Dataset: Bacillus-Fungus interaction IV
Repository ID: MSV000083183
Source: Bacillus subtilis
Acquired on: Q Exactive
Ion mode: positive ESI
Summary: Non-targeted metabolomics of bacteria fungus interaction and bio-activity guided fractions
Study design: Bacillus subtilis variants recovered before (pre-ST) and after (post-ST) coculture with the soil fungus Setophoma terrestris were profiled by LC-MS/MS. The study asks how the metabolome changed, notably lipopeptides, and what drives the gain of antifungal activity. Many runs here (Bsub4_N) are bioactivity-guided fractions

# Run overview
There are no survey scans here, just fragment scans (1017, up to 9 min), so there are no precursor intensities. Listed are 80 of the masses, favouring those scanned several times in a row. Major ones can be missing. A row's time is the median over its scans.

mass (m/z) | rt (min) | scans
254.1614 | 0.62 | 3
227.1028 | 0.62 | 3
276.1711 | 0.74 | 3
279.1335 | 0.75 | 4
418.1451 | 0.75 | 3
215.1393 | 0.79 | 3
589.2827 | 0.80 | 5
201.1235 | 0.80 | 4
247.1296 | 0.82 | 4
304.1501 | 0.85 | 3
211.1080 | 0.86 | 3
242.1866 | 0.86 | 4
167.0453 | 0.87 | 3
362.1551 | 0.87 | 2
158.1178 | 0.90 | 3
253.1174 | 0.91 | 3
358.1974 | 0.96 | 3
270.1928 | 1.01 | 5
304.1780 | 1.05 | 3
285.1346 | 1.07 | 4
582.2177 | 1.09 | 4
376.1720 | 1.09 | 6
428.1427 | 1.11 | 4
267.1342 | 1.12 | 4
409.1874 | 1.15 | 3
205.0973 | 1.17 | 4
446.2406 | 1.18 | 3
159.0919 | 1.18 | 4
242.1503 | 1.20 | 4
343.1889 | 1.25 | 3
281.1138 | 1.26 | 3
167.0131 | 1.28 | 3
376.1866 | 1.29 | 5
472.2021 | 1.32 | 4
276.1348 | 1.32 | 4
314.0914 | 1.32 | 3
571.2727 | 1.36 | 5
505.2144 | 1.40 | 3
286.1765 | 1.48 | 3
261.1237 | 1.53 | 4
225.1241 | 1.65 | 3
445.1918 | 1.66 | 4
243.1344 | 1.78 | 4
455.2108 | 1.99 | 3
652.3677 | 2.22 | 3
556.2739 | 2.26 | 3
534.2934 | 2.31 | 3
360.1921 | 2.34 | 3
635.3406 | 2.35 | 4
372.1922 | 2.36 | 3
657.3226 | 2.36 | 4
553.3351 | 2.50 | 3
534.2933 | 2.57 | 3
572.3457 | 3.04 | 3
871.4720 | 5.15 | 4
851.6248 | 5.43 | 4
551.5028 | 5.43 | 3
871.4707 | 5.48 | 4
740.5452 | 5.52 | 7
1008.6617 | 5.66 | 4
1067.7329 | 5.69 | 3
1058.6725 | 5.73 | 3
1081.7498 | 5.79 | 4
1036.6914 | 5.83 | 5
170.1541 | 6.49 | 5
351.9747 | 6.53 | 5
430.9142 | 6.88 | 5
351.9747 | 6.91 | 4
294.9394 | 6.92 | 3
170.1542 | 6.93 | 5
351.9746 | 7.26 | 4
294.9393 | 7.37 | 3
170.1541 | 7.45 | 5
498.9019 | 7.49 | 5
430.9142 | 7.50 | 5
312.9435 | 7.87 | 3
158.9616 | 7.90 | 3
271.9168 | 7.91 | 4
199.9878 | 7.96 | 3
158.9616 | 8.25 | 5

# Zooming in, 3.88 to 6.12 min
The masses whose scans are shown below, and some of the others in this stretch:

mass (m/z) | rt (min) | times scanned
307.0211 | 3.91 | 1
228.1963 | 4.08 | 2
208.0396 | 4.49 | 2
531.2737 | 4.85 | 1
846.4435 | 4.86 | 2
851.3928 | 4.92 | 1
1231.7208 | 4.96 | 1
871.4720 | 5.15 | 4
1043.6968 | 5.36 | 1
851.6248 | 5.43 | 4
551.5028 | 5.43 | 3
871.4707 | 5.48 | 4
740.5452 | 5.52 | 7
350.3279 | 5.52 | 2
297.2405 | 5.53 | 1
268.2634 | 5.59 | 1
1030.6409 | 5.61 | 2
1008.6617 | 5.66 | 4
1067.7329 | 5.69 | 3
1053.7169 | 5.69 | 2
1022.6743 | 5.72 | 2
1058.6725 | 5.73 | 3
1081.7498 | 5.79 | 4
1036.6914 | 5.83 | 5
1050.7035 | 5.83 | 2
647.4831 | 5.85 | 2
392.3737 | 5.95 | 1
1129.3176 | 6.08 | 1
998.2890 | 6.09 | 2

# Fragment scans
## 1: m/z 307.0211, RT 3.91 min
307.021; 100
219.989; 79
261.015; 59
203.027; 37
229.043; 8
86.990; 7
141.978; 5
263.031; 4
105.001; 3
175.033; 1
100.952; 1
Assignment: [M+H]+ of C13H10N2O3S2; best candidate, uncertain: O=C(O)C1CSC(c2csc(-c3ccccc3O)n2)=N1.
Possible structures for C13H10N2O3S2 [M+H]+ (probability):
- O=C(O)C1CSC(c2csc(-c3ccccc3O)n2)=N1, p=0.55
- C=COc1ccc2nc(C3=NC(C(=O)O)CS3)sc2c1, p=0.06
- O=C(O)C1CSC(C=Cc2nc3ccc(O)cc3s2)=N1, p=0.03
- none of these, p=0.36
Peak assignments:
- m/z 307.021 C13H11N2O3S2+ precursor
- m/z 263.031 C12H11N2OS2+
- m/z 261.015 C12H9N2OS2+
- m/z 229.043 C12H9N2OS+
- m/z 219.989 C10H6NOS2+
- m/z 203.027 C10H7N2OS+
- m/z 141.978 C5H4NS2+
- m/z 105.001 C3H5O2S+
- m/z 86.990 C3H3OS+

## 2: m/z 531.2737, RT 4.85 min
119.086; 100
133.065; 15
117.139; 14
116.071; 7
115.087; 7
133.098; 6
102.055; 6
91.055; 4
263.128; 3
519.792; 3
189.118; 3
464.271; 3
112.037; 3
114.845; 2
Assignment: Formula candidates: C25H43N2O8S+ 0.65. Assuming C25H43N2O8S+: fragment formulas: 133.098 C5H13N2O2+, 133.065 C9H9O+, 119.086 C9H11+, 117.139 C6H17N2+, 116.071 C5H10NO2+, 115.087 C5H11N2O+, 102.055 C4H8NO2+. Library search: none.

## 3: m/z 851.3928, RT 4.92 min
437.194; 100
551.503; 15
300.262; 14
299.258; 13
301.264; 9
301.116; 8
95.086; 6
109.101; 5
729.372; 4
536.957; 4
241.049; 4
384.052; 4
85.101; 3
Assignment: By mass alone: 109.101 C8H13+, 95.086 C7H11+. No formula scored well. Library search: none.

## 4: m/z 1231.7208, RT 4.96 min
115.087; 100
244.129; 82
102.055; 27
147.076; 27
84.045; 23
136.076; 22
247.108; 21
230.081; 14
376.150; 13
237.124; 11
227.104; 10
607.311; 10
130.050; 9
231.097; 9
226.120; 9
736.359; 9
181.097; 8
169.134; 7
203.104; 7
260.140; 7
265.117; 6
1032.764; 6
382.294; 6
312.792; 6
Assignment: By mass alone: 169.134 C9H17N2O+, 147.076 C5H11N2O3+, 136.076 C8H10NO+, 130.050 C5H8NO3+, 115.087 C5H11N2O+, 102.055 C4H8NO2+, 84.045 C4H6NO+. No formula scored well. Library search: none.

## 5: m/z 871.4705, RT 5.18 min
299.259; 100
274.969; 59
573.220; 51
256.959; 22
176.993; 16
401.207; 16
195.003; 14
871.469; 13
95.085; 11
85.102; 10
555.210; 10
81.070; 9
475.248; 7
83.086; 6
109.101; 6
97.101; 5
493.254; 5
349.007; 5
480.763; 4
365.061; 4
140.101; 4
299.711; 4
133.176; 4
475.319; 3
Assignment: By mass alone: 109.101 C8H13+, 97.101 C7H13+, 95.085 C7H11+, 85.102 C6H13+, 83.086 C6H11+, 81.070 C6H9+. No formula scored well. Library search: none.

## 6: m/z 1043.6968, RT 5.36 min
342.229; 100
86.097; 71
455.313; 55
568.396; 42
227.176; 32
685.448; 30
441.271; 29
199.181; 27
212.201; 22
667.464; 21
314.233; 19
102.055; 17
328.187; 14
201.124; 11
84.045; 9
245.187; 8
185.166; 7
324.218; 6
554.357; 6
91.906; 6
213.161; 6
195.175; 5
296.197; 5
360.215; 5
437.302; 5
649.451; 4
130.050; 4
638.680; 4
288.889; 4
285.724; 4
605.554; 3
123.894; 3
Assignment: C51H95N8O14+; most likely C51H91N7O14 as [M+NH4]+. No structure assigned.
Possible structures for C51H91N7O14 [M+NH4]+ (probability):
- CC(C)CCCCCCCC(O)CC(=O)NC(CCC(=O)O)C(=O)NC(CC(C)C)C(=O)NC(CC(C)C)C(=O)NC(C(=O)NC(CC(=O)O)C(=O)NC(CC(C)C)C(=O)NC(CC(C)C)C(=O)O)C(C)C, p=0.48
- none of these, p=0.52
Peak assignments:
- m/z 360.215 C17H26N7O2+
- m/z 328.187 C15H26N3O5+
- m/z 296.197 C15H26N3O3+
- m/z 245.187 C12H25N2O3+
- m/z 227.176 C12H23N2O2+
- m/z 213.161 C11H21N2O2+
- m/z 212.201 C13H26NO+
- m/z 201.124 C9H17N2O3+
- m/z 199.181 C11H23N2O+
- m/z 195.175 C13H23O+
- m/z 185.166 C10H21N2O+
- m/z 102.055 C4H8NO2+
- m/z 86.097 C5H12N+
- m/z 84.045 C4H6NO+

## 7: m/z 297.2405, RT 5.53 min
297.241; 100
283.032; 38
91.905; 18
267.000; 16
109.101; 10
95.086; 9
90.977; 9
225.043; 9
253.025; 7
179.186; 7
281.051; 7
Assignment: By mass alone: 109.101 C8H13+, 95.086 C7H11+. No formula scored well. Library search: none.

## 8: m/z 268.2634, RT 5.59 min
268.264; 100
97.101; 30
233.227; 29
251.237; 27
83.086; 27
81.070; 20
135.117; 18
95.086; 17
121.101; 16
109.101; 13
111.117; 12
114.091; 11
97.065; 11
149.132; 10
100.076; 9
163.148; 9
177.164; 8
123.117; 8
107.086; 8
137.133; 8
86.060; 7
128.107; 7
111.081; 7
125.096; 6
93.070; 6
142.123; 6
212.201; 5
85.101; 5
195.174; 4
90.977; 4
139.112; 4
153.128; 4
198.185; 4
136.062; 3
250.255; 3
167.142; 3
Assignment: Tentatively the lipid FA 17:1 amide (C17H33NO, [M+H]+).
Peak assignments:
- m/z 268.264 C17H34NO+ precursor
- m/z 251.237 C17H31O+
- m/z 233.227 C17H29+
- m/z 212.201 C13H26NO+
- m/z 198.185 C12H24NO+
- m/z 195.174 C13H23O+
- m/z 167.142 C11H19O+
- m/z 153.128 C10H17O+
- m/z 142.123 C8H16NO+
- m/z 139.112 C9H15O+
- m/z 137.133 C10H17+
- m/z 135.117 C10H15+
- m/z 128.107 C7H14NO+
- m/z 125.096 C8H13O+
- m/z 123.117 C9H15+
- m/z 121.101 C9H13+
- m/z 114.091 C6H12NO+
- m/z 111.117 C8H15+
- m/z 111.081 C7H11O+
- m/z 109.101 C8H13+
- m/z 107.086 C8H11+
- m/z 100.076 C5H10NO+
- m/z 97.101 C7H13+
- m/z 97.065 C6H9O+
- m/z 95.086 C7H11+
- m/z 93.070 C7H9+
- m/z 86.060 C4H8NO+
- m/z 85.101 C6H13+
- m/z 83.086 C6H11+
- m/z 81.070 C6H9+

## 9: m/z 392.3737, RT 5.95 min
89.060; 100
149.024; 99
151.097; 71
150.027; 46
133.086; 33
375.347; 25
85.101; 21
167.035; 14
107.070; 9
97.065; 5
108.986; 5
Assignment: Likely 2-[2-(2-hexadecoxyethoxy)ethoxy]ethanol, CCCCCCCCCCCCCCCCOCCOCCOCCO or a close isomer (C22H46O4, [M+NH4]+).
Peak assignments:
- m/z 375.347 C22H47O4+
- m/z 151.097 C6H15O4+
- m/z 107.070 C4H11O3+
- m/z 97.065 C6H9O+
- m/z 85.101 C6H13+

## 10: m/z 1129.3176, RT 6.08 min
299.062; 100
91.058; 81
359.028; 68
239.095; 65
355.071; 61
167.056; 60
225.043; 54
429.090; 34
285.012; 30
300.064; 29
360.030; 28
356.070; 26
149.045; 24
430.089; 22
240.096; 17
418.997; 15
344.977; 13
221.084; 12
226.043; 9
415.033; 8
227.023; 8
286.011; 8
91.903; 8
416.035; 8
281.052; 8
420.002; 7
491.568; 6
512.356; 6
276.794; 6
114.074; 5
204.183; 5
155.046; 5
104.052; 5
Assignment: Reads as siloxane background ion.

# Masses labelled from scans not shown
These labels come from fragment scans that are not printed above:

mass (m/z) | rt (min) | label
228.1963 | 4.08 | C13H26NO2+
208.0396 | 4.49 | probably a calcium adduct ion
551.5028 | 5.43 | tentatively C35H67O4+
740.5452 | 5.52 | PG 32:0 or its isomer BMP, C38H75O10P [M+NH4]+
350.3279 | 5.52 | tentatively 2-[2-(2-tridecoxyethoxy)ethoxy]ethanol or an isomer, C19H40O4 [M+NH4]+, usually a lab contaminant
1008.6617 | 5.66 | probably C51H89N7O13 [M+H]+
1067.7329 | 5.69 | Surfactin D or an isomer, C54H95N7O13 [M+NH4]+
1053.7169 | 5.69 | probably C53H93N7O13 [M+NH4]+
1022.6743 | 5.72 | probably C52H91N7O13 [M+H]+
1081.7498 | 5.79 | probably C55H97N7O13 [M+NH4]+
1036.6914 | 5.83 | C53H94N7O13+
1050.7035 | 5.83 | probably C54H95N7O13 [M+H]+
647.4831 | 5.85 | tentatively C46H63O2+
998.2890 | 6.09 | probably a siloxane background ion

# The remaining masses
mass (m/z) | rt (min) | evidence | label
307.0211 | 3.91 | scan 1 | tentatively O=C(O)C1CSC(c2csc(-c3ccccc3O)n2)=N1, C13H10N2O3S2 [M+H]+
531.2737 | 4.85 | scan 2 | not assigned
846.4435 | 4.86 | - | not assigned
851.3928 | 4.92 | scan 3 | not assigned
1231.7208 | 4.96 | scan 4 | not assigned
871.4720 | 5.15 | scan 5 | not assigned
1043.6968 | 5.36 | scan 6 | probably C51H91N7O14 [M+NH4]+
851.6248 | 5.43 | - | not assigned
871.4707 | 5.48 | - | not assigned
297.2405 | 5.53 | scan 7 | not assigned
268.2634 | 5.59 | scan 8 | tentatively FA 17:1 amide, C17H33NO [M+H]+, usually a lab contaminant
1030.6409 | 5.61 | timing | probably [M+Na]+ of the molecule that gives 1008.6617 (C51H89N7O13)
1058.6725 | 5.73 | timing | probably [M+Na]+ of the molecule that gives 1053.7169 (C53H93N7O13)
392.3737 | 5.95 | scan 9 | likely 2-[2-(2-hexadecoxyethoxy)ethoxy]ethanol or an isomer, C22H46O4 [M+NH4]+, usually a lab contaminant
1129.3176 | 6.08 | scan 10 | probably a siloxane background ion

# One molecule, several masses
- At 5.66 min, 2 masses probably come from one molecule, C51H89N7O13: 1008.6617 [M+H]+ and 1030.6409 [M+Na]+.
- At 5.69 min, 2 masses probably come from one molecule, C53H93N7O13: 1053.7169 [M+NH4]+ and 1058.6725 [M+Na]+.